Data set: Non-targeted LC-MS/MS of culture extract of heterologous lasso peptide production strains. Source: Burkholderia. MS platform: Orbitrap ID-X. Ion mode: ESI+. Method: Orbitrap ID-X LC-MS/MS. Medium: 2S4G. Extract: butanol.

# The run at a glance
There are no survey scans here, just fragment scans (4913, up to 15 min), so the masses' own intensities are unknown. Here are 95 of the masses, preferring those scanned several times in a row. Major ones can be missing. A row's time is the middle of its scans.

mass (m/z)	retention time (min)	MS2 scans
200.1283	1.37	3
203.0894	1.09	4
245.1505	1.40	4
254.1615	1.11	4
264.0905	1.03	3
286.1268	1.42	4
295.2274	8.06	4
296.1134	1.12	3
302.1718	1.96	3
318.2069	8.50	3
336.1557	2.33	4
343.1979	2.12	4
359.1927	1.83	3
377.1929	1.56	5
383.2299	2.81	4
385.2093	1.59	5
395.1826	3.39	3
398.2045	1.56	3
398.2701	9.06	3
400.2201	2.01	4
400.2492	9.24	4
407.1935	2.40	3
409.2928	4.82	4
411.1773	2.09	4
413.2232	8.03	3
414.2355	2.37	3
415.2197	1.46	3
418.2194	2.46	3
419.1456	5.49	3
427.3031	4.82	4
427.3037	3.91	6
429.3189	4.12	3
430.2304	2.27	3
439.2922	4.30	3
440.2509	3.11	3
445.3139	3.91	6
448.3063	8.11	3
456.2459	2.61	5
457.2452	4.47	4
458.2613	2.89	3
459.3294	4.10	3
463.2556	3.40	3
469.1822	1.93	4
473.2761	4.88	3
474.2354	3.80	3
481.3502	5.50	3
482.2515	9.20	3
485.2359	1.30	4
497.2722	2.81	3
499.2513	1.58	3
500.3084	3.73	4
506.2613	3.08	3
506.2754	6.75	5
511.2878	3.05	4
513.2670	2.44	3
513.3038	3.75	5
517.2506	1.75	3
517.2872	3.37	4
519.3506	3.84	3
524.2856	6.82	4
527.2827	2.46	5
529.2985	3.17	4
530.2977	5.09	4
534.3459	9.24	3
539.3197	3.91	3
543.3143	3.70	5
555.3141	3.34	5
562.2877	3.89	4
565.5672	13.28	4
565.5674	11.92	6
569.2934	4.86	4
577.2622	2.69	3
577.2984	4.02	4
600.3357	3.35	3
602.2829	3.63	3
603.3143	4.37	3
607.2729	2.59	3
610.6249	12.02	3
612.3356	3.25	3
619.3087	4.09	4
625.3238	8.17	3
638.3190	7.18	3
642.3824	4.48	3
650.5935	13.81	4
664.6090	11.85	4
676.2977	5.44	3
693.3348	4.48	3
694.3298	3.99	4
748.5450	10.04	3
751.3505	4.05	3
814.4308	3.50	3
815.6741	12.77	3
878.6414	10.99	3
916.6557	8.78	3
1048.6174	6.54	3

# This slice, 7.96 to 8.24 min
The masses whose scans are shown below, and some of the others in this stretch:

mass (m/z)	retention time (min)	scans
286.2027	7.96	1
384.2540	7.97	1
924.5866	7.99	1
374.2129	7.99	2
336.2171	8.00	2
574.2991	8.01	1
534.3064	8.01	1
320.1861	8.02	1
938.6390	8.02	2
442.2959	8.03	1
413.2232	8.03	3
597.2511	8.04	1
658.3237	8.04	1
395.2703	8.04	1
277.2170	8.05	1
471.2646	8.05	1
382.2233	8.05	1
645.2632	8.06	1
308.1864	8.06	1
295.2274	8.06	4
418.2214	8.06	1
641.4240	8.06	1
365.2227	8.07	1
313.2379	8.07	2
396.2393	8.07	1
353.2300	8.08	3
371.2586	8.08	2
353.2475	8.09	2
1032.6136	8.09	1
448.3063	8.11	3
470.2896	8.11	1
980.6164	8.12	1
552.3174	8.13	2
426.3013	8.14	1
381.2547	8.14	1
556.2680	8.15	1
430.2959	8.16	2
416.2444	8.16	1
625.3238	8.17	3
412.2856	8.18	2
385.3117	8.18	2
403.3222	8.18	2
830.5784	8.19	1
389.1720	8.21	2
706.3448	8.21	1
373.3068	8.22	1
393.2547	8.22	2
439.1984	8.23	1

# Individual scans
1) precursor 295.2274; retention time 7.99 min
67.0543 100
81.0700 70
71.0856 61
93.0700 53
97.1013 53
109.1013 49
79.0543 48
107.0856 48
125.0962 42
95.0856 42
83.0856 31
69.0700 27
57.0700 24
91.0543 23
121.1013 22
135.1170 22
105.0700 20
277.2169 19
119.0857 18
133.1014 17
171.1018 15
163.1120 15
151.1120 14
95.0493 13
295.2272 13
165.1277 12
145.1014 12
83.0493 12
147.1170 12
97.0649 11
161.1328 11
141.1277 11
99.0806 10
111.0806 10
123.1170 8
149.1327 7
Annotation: Ion formula C18H31O3+; adduct and structure open. Estimated probability 1.00.
Assigned peaks: 57.0700 C4H9+ | 67.0543 C5H7+ | 69.0700 C5H9+ | 71.0856 C5H11+ | 79.0543 C6H7+ | 81.0700 C6H9+ | 83.0493 C5H7O+ | 83.0856 C6H11+ | 91.0543 C7H7+ | 93.0700 C7H9+ | 95.0493 C6H7O+ | 95.0856 C7H11+ | 97.0649 C6H9O+ | 97.1013 C7H13+ | 99.0806 C6H11O+ | 105.0700 C8H9+ | 107.0856 C8H11+ | 109.1013 C8H13+ | 111.0806 C7H11O+ | 119.0857 C9H11+ | 121.1013 C9H13+ | 123.1170 C9H15+ | 125.0962 C8H13O+ | 133.1014 C10H13+ | 135.1170 C10H15+ | 141.1277 C9H17O+ | 145.1014 C11H13+ | 147.1170 C11H15+ | 149.1327 C11H17+ | 151.1120 C10H15O+ | 161.1328 C12H17+ | 163.1120 C11H15O+ | 165.1277 C11H17O+ | 171.1018 C9H15O3+ | 277.2169 C18H29O2+ | 295.2272 C18H31O3+ precursor

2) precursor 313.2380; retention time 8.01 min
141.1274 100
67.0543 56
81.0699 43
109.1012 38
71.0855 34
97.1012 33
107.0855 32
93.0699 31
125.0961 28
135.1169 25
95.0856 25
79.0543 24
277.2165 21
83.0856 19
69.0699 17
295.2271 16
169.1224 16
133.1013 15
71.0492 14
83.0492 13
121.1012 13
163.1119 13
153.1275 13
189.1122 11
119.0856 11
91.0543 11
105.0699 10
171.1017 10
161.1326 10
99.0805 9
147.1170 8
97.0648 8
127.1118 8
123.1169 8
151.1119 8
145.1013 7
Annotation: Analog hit: FA 18:2;O | [M+H]+ | delta +15.9949 | +O. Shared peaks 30, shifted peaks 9. That gives C18H32O4 ([M+H]+). Probably an extra oxygen (hydroxylated or oxidized form); the site is not known. The link is tentative.
Assigned peaks: 67.0543 C5H7+ | 69.0699 C5H9+ | 71.0492 C4H7O+ | 71.0855 C5H11+ | 79.0543 C6H7+ | 81.0699 C6H9+ | 83.0492 C5H7O+ | 83.0856 C6H11+ | 91.0543 C7H7+ | 93.0699 C7H9+ | 95.0856 C7H11+ | 97.0648 C6H9O+ | 97.1012 C7H13+ | 99.0805 C6H11O+ | 105.0699 C8H9+ | 107.0855 C8H11+ | 109.1012 C8H13+ | 119.0856 C9H11+ | 121.1012 C9H13+ | 123.1169 C9H15+ | 125.0961 C8H13O+ | 127.1118 C8H15O+ | 133.1013 C10H13+ | 135.1169 C10H15+ | 145.1013 C11H13+ | 147.1170 C11H15+ | 151.1119 C10H15O+ | 153.1275 C10H17O+ | 161.1326 C12H17+ | 163.1119 C11H15O+ | 169.1224 C10H17O2+ | 189.1122 C9H17O4+ | 277.2165 C18H29O2+ | 295.2271 C18H31O3+

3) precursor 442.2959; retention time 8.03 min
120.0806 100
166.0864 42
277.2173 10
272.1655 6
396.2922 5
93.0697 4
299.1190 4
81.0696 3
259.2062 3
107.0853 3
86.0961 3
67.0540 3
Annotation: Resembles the [M+H]+ spectrum of FA 18:3 amide of phenylalanine (m/z 426.3003); the precursor differs by +O. (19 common, 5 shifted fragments) Likely C27H39NO4, observed as [M+H]+. Reads as an extra oxygen (hydroxylated or oxidized form). The scaffold is a hypothesis.
Assigned peaks: 67.0540 C5H7+ | 81.0696 C6H9+ | 93.0697 C7H9+ | 107.0853 C8H11+ | 120.0806 C8H10N+ | 166.0864 C9H12NO2+ | 259.2062 C18H27O+ | 277.2173 C18H29O2+

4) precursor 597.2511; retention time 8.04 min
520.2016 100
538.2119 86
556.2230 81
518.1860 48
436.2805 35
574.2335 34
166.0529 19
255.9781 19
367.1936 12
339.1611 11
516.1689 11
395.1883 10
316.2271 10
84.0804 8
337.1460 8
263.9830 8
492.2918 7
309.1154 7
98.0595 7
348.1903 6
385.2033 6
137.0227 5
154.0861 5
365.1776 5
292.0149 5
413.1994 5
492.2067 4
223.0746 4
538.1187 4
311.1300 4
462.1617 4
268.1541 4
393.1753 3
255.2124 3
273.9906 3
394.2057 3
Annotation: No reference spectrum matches. No formula scored well. Small ions: 154.0861 C8H12NO2+, 84.0804 C5H10N+.

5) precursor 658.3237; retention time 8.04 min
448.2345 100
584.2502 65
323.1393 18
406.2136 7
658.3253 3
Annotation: Best ion formula, uncertain: C36H44N5O7+. Estimated probability 0.51.
Assigned peaks: 323.1393 C19H19N2O3+ | 406.2136 C24H28N3O3+ | 584.2502 C32H34N5O6+ | 658.3253 C36H44N5O7+ precursor

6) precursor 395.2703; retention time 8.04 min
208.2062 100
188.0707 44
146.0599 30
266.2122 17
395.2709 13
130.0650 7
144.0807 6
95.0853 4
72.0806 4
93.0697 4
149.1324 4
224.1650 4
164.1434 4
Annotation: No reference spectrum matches. Formula candidates: C25H35N2O2+, score 0.61. The first would be C25H34N2O2 as [M+H]+. Assuming C25H35N2O2+: assigned ions: 266.2122 C16H28NO2+, 208.2062 C14H26N+, 188.0707 C11H10NO2+, 146.0599 C9H8NO+, 144.0807 C10H10N+, 130.0650 C9H8N+, 95.0853 C7H11+, 93.0697 C7H9+, 72.0806 C4H10N+.

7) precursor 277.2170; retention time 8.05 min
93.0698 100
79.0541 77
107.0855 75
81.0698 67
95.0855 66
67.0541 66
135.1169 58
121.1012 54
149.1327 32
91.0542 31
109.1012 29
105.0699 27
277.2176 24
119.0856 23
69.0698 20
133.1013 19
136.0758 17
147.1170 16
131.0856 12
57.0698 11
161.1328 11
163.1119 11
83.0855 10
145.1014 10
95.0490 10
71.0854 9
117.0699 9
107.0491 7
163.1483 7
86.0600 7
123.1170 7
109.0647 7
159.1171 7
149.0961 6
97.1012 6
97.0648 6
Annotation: Elutes with scan 2, and together they fit one molecule, C18H32O4, as [M+H]+ there and [M+H-2H2O]+ here. So this ion is probably C18H29O2+.
Assigned peaks: 57.0698 C4H9+ | 67.0541 C5H7+ | 69.0698 C5H9+ | 71.0854 C5H11+ | 79.0541 C6H7+ | 81.0698 C6H9+ | 83.0855 C6H11+ | 91.0542 C7H7+ | 93.0698 C7H9+ | 95.0490 C6H7O+ | 95.0855 C7H11+ | 97.0648 C6H9O+ | 97.1012 C7H13+ | 105.0699 C8H9+ | 107.0491 C7H7O+ | 107.0855 C8H11+ | 109.0647 C7H9O+ | 109.1012 C8H13+ | 117.0699 C9H9+ | 119.0856 C9H11+ | 121.1012 C9H13+ | 123.1170 C9H15+ | 131.0856 C10H11+ | 133.1013 C10H13+ | 135.1169 C10H15+ | 145.1014 C11H13+ | 147.1170 C11H15+ | 149.0961 C10H13O+ | 149.1327 C11H17+ | 159.1171 C12H15+ | 161.1328 C12H17+ | 163.1119 C11H15O+ | 163.1483 C12H19+ | 277.2176 C18H29O2+ precursor

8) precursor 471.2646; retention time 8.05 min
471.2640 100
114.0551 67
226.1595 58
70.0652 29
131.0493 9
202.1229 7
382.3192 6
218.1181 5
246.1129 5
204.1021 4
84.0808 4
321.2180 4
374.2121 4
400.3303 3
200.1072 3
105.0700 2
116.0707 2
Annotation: Best ion formula, uncertain: C30H35N2O3+. Estimated probability 0.63.
Assigned peaks: 70.0652 C4H8N+ | 84.0808 C5H10N+ | 114.0551 C5H8NO2+ | 131.0493 C9H7O+ | 200.1072 C13H14NO+ | 202.1229 C13H16NO+ | 204.1021 C12H14NO2+ | 218.1181 C13H16NO2+ | 226.1595 C16H20N+ | 246.1129 C14H16NO3+ | 321.2180 C18H29N2O3+ | 374.2121 C25H28NO2+ | 471.2640 C30H35N2O3+ precursor

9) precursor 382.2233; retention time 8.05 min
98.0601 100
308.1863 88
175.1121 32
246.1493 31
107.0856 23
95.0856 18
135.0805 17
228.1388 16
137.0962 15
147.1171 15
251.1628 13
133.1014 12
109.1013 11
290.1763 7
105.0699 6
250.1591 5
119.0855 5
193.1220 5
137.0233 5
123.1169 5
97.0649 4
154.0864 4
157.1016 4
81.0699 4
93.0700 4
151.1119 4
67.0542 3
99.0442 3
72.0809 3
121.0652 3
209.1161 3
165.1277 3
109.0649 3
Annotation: Best ion formula, uncertain: C20H32NO6+. Another ion of the same compound would help confirm this. Estimated probability 0.54.
Assigned peaks: 95.0856 C7H11+ | 97.0649 C6H9O+ | 98.0601 C5H8NO+ | 105.0699 C8H9+ | 107.0856 C8H11+ | 109.1013 C8H13+ | 119.0855 C9H11+ | 123.1169 C9H15+ | 133.1014 C10H13+ | 135.0805 C9H11O+ | 137.0233 C7H5O3+ | 137.0962 C9H13O+ | 147.1171 C11H15+ | 175.1121 C12H15O+ | 193.1220 C12H17O2+ | 246.1493 C15H20NO2+ | 250.1591 C18H20N+ | 290.1763 C17H24NO3+ | 308.1863 C17H26NO4+

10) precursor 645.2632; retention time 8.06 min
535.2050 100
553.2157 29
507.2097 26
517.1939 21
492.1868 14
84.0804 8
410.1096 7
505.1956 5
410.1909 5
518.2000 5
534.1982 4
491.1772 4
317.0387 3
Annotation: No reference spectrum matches. Formula candidates: C30H42N2NaO12+, score 0.15. Small ions: 84.0804 C5H10N+.

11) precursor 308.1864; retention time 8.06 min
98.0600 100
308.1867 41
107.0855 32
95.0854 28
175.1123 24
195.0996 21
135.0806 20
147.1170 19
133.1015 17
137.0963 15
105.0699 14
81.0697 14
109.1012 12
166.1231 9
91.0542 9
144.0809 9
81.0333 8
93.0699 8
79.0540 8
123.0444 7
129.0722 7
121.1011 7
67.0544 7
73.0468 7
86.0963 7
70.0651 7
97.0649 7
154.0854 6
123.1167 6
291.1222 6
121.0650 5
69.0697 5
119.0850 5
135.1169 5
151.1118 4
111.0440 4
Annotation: Ion formula C17H26NO4+; adduct and structure open. Estimated probability 1.00.
Assigned peaks: 67.0544 C5H7+ | 69.0697 C5H9+ | 70.0651 C4H8N+ | 79.0540 C6H7+ | 81.0333 C5H5O+ | 81.0697 C6H9+ | 86.0963 C5H12N+ | 91.0542 C7H7+ | 93.0699 C7H9+ | 95.0854 C7H11+ | 97.0649 C6H9O+ | 98.0600 C5H8NO+ | 105.0699 C8H9+ | 107.0855 C8H11+ | 109.1012 C8H13+ | 111.0440 C6H7O2+ | 119.0850 C9H11+ | 121.0650 C8H9O+ | 121.1011 C9H13+ | 123.0444 C7H7O2+ | 123.1167 C9H15+ | 133.1015 C10H13+ | 135.0806 C9H11O+ | 135.1169 C10H15+ | 137.0963 C9H13O+ | 144.0809 C10H10N+ | 147.1170 C11H15+ | 151.1118 C10H15O+ | 154.0854 C8H12NO2+ | 166.1231 C10H16NO+ | 175.1123 C12H15O+ | 308.1867 C17H26NO4+ precursor

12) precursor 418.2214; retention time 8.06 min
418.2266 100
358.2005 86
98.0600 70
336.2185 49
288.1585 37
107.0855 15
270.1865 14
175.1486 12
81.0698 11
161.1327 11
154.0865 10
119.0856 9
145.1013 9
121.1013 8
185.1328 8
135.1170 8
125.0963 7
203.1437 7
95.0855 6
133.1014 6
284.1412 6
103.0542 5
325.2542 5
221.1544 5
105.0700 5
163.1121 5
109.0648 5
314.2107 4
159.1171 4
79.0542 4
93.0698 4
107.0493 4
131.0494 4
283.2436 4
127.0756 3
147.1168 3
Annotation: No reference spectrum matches. No formula scored well. Mass differences fit C2H4O2 to 358.2005. Small ions: 163.1121 C11H15O+, 161.1327 C12H17+, 159.1171 C12H15+, 154.0865 C8H12NO2+, 145.1013 C11H13+, 135.1170 C10H15+, 133.1014 C10H13+, 125.0963 C8H13O+, 121.1013 C9H13+, 119.0856 C9H11+, 109.0648 C7H9O+, 107.0855 C8H11+, 105.0700 C8H9+, 103.0542 C8H7+, 98.0600 C5H8NO+, 95.0855 C7H11+, 81.0698 C6H9+.

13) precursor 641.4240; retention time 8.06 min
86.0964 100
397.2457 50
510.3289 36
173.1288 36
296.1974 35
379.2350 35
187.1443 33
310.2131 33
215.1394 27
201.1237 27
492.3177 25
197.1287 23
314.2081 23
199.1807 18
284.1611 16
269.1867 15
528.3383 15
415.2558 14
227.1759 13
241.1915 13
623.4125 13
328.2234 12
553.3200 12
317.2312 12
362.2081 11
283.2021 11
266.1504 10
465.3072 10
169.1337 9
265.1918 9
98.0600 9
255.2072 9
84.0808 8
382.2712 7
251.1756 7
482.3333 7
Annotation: Ion C31H57N6O8+, likely [M+H]+ of C31H56N6O8; structure open. Estimated probability 1.00.
Assigned peaks: 84.0808 C5H10N+ | 86.0964 C5H12N+ | 98.0600 C5H8NO+ | 169.1337 C9H17N2O+ | 173.1288 C8H17N2O2+ | 187.1443 C9H19N2O2+ | 197.1287 C10H17N2O2+ | 199.1807 C11H23N2O+ | 201.1237 C9H17N2O3+ | 215.1394 C10H19N2O3+ | 227.1759 C12H23N2O2+ | 241.1915 C13H25N2O2+ | 251.1756 C14H23N2O2+ | 255.2072 C14H27N2O2+ | 265.1918 C15H25N2O2+ | 266.1504 C13H20N3O3+ | 269.1867 C14H25N2O3+ | 283.2021 C15H27N2O3+ | 284.1611 C13H22N3O4+ | 296.1974 C15H26N3O3+ | 310.2131 C16H28N3O3+ | 314.2081 C15H28N3O4+ | 328.2234 C16H30N3O4+ | 362.2081 C19H28N3O4+ | 379.2350 C19H31N4O4+ | 382.2712 C20H36N3O4+ | 397.2457 C19H33N4O5+ | 415.2558 C19H35N4O6+ | 465.3072 C24H41N4O5+ | 482.3333 C24H44N5O5+ | 492.3177 C25H42N5O5+ | 510.3289 C25H44N5O6+ | 528.3383 C25H46N5O7+ | 623.4125 C31H55N6O7+

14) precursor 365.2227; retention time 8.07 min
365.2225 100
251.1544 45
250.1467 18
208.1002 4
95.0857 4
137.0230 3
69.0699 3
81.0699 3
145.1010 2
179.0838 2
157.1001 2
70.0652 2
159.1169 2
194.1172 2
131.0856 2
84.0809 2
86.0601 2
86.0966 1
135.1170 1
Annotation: Ion formula C23H29N2O2+; adduct and structure open. Estimated probability 0.99.
Assigned peaks: 69.0699 C5H9+ | 70.0652 C4H8N+ | 81.0699 C6H9+ | 95.0857 C7H11+ | 145.1010 C11H13+ | 159.1169 C12H15+ | 250.1467 C17H18N2+• | 251.1544 C17H19N2+ | 365.2225 C23H29N2O2+ precursor

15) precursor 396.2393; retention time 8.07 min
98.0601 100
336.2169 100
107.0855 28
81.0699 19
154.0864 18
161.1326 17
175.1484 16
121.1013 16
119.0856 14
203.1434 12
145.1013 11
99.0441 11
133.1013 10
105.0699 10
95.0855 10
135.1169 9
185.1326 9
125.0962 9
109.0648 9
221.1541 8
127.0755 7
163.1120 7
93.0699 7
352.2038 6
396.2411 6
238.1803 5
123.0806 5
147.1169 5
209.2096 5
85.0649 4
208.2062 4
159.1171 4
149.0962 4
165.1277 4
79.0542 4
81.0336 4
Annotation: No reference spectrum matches. Formula candidates: C21H34NO6+, score 0.65. Assuming C21H34NO6+: fragments: 336.2169 C19H30NO4+, 238.1803 C14H24NO2+, 221.1541 C14H21O2+, 203.1434 C14H19O+, 185.1326 C14H17+, 175.1484 C13H19+, 163.1120 C11H15O+, 161.1326 C12H17+, 154.0864 C8H12NO2+, 147.1169 C11H15+, 145.1013 C11H13+, 135.1169 C10H15+, 133.1013 C10H13+, 127.0755 C7H11O2+, 125.0962 C8H13O+, 123.0806 C8H11O+, 121.1013 C9H13+, 119.0856 C9H11+, 109.0648 C7H9O+, 107.0855 C8H11+, 105.0699 C8H9+, 99.0441 C5H7O2+, 95.0855 C7H11+, 93.0699 C7H9+, 85.0649 C5H9O+, 81.0699 C6H9+. Mass differences fit C2H4O2 to 336.2169.

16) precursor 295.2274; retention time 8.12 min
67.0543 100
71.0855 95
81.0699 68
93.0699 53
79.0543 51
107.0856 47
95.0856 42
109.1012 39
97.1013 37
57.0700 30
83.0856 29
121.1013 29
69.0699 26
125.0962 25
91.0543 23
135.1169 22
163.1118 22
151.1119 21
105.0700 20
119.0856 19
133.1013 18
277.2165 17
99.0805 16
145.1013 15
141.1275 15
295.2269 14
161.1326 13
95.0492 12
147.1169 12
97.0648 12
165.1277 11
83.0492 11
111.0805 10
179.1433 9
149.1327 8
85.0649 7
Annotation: Comes out with scan 2, and the two masses fit one molecule, C18H32O4, as [M+H]+ there and [M+H-H2O]+ here. The ion is then C18H31O3+.
Assigned peaks: 57.0700 C4H9+ | 67.0543 C5H7+ | 69.0699 C5H9+ | 71.0855 C5H11+ | 79.0543 C6H7+ | 81.0699 C6H9+ | 83.0492 C5H7O+ | 83.0856 C6H11+ | 85.0649 C5H9O+ | 91.0543 C7H7+ | 93.0699 C7H9+ | 95.0492 C6H7O+ | 95.0856 C7H11+ | 97.0648 C6H9O+ | 97.1013 C7H13+ | 99.0805 C6H11O+ | 105.0700 C8H9+ | 107.0856 C8H11+ | 109.1012 C8H13+ | 111.0805 C7H11O+ | 119.0856 C9H11+ | 121.1013 C9H13+ | 125.0962 C8H13O+ | 133.1013 C10H13+ | 135.1169 C10H15+ | 141.1275 C9H17O+ | 145.1013 C11H13+ | 147.1169 C11H15+ | 149.1327 C11H17+ | 151.1119 C10H15O+ | 161.1326 C12H17+ | 163.1118 C11H15O+ | 165.1277 C11H17O+ | 179.1433 C12H19O+ | 277.2165 C18H29O2+ | 295.2269 C18H31O3+ precursor

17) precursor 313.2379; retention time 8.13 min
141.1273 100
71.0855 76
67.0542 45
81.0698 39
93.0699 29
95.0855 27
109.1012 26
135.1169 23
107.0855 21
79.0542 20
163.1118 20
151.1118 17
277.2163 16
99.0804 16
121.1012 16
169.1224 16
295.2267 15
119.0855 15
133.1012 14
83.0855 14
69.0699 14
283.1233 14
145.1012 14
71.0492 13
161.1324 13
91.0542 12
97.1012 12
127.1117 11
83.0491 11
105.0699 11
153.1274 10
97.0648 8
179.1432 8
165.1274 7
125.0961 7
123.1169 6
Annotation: Level 3: related to FA 18:3;O, with +H2O (+18.0106 Da). 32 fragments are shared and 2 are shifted. Ion formula C18H33O4+. Reads as water added: a hydrated form, or a less dehydrated ion of the same compound. Treat the relationship as a lead only.
Assigned peaks: 67.0542 C5H7+ | 69.0699 C5H9+ | 71.0492 C4H7O+ | 71.0855 C5H11+ | 79.0542 C6H7+ | 81.0698 C6H9+ | 83.0491 C5H7O+ | 83.0855 C6H11+ | 91.0542 C7H7+ | 93.0699 C7H9+ | 95.0855 C7H11+ | 97.0648 C6H9O+ | 97.1012 C7H13+ | 99.0804 C6H11O+ | 105.0699 C8H9+ | 107.0855 C8H11+ | 109.1012 C8H13+ | 119.0855 C9H11+ | 121.1012 C9H13+ | 123.1169 C9H15+ | 125.0961 C8H13O+ | 127.1117 C8H15O+ | 133.1012 C10H13+ | 135.1169 C10H15+ | 141.1273 C9H17O+ | 145.1012 C11H13+ | 151.1118 C10H15O+ | 153.1274 C10H17O+ | 161.1324 C12H17+ | 163.1118 C11H15O+ | 165.1274 C11H17O+ | 169.1224 C10H17O2+ | 179.1432 C12H19O+ | 277.2163 C18H29O2+ | 295.2267 C18H31O3+

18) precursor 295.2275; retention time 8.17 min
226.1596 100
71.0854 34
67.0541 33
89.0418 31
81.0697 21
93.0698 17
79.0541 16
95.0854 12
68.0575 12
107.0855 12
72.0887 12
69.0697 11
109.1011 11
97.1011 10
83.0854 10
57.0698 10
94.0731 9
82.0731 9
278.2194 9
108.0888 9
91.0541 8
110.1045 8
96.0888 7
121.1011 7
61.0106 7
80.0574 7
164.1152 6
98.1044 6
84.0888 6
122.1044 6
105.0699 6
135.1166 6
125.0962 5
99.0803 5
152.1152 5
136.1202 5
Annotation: Appears at about the same time as scan 2, and the two masses fit one molecule, C18H32O4, as [M+H]+ there and [M+H-H2O]+ here. So this ion is probably C18H31O3+.
Assigned peaks: 57.0698 C4H9+ | 67.0541 C5H7+ | 69.0697 C5H9+ | 71.0854 C5H11+ | 79.0541 C6H7+ | 81.0697 C6H9+ | 83.0854 C6H11+ | 91.0541 C7H7+ | 93.0698 C7H9+ | 95.0854 C7H11+ | 97.1011 C7H13+ | 99.0803 C6H11O+ | 105.0699 C8H9+ | 107.0855 C8H11+ | 109.1011 C8H13+ | 121.1011 C9H13+ | 125.0962 C8H13O+ | 135.1166 C10H15+

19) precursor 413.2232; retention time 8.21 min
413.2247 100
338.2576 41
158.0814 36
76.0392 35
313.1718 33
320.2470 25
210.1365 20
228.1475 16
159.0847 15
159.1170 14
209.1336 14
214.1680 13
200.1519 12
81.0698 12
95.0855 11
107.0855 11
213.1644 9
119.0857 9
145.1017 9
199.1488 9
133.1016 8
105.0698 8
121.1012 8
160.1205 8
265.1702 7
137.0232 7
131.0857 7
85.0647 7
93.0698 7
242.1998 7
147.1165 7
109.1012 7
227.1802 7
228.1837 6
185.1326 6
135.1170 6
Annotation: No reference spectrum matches. No formula scored well. Small ions: 159.1170 C12H15+, 158.0814 C7H12NO3+, 147.1165 C11H15+, 145.1017 C11H13+, 135.1170 C10H15+, 133.1016 C10H13+, 131.0857 C10H11+, 121.1012 C9H13+, 119.0857 C9H11+, 109.1012 C8H13+, 107.0855 C8H11+, 105.0698 C8H9+, 95.0855 C7H11+, 93.0698 C7H9+, 85.0647 C5H9O+, 81.0698 C6H9+, 76.0392 C2H6NO2+.

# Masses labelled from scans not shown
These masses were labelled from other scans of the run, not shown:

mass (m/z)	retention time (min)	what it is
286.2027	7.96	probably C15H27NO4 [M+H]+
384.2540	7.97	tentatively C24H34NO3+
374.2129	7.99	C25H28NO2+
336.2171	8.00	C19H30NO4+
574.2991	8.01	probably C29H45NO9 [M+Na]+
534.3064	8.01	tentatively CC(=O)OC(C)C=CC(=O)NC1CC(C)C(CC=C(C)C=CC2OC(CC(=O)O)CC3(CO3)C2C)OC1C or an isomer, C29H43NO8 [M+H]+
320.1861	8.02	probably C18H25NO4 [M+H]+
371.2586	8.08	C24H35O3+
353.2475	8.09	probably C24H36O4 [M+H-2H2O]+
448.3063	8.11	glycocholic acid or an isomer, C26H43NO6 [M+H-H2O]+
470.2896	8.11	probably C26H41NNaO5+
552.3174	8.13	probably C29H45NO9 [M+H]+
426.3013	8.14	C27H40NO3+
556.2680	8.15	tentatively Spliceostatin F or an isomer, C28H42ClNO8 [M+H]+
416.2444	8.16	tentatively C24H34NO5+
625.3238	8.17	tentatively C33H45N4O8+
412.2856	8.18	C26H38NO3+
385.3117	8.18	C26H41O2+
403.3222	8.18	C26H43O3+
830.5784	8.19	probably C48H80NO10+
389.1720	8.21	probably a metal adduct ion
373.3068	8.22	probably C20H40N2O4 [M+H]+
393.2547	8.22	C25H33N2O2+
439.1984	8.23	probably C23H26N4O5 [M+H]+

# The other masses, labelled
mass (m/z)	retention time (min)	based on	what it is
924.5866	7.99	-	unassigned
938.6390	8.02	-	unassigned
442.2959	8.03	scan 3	probably C27H39NO4 [M+H]+
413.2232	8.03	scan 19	unassigned
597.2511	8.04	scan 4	unassigned
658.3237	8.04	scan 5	tentatively C36H44N5O7+
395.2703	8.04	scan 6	unassigned
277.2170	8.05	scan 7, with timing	probably [M+H-2H2O]+ of the molecule that gives 313.2379 (C18H32O4)
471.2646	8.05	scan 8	tentatively C30H35N2O3+
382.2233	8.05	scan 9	tentatively C20H32NO6+
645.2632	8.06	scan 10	unassigned
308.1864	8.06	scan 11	C17H26NO4+
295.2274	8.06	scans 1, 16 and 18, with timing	probably [M+H-H2O]+ of the molecule that gives 313.2379 (C18H32O4)
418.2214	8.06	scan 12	unassigned
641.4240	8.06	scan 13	probably C31H56N6O8 [M+H]+
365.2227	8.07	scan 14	C23H29N2O2+
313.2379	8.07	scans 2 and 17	probably C18H32O4 [M+H]+
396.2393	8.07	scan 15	unassigned
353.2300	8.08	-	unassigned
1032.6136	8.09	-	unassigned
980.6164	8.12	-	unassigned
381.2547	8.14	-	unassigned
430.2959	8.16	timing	probably [M+H-2H2O]+ of the molecule that gives 448.3063 (glycocholic acid or an isomer)
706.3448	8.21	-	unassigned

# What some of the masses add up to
- At 8.07 min, 3 masses probably come from one molecule, C18H32O4: 313.2379 [M+H]+, 295.2274 [M+H-H2O]+ and 277.2170 [M+H-2H2O]+.
- At 8.11 min, 2 masses probably come from one molecule, glycocholic acid or an isomer (C26H43NO6): 448.3063 [M+H-H2O]+ and 430.2959 [M+H-2H2O]+.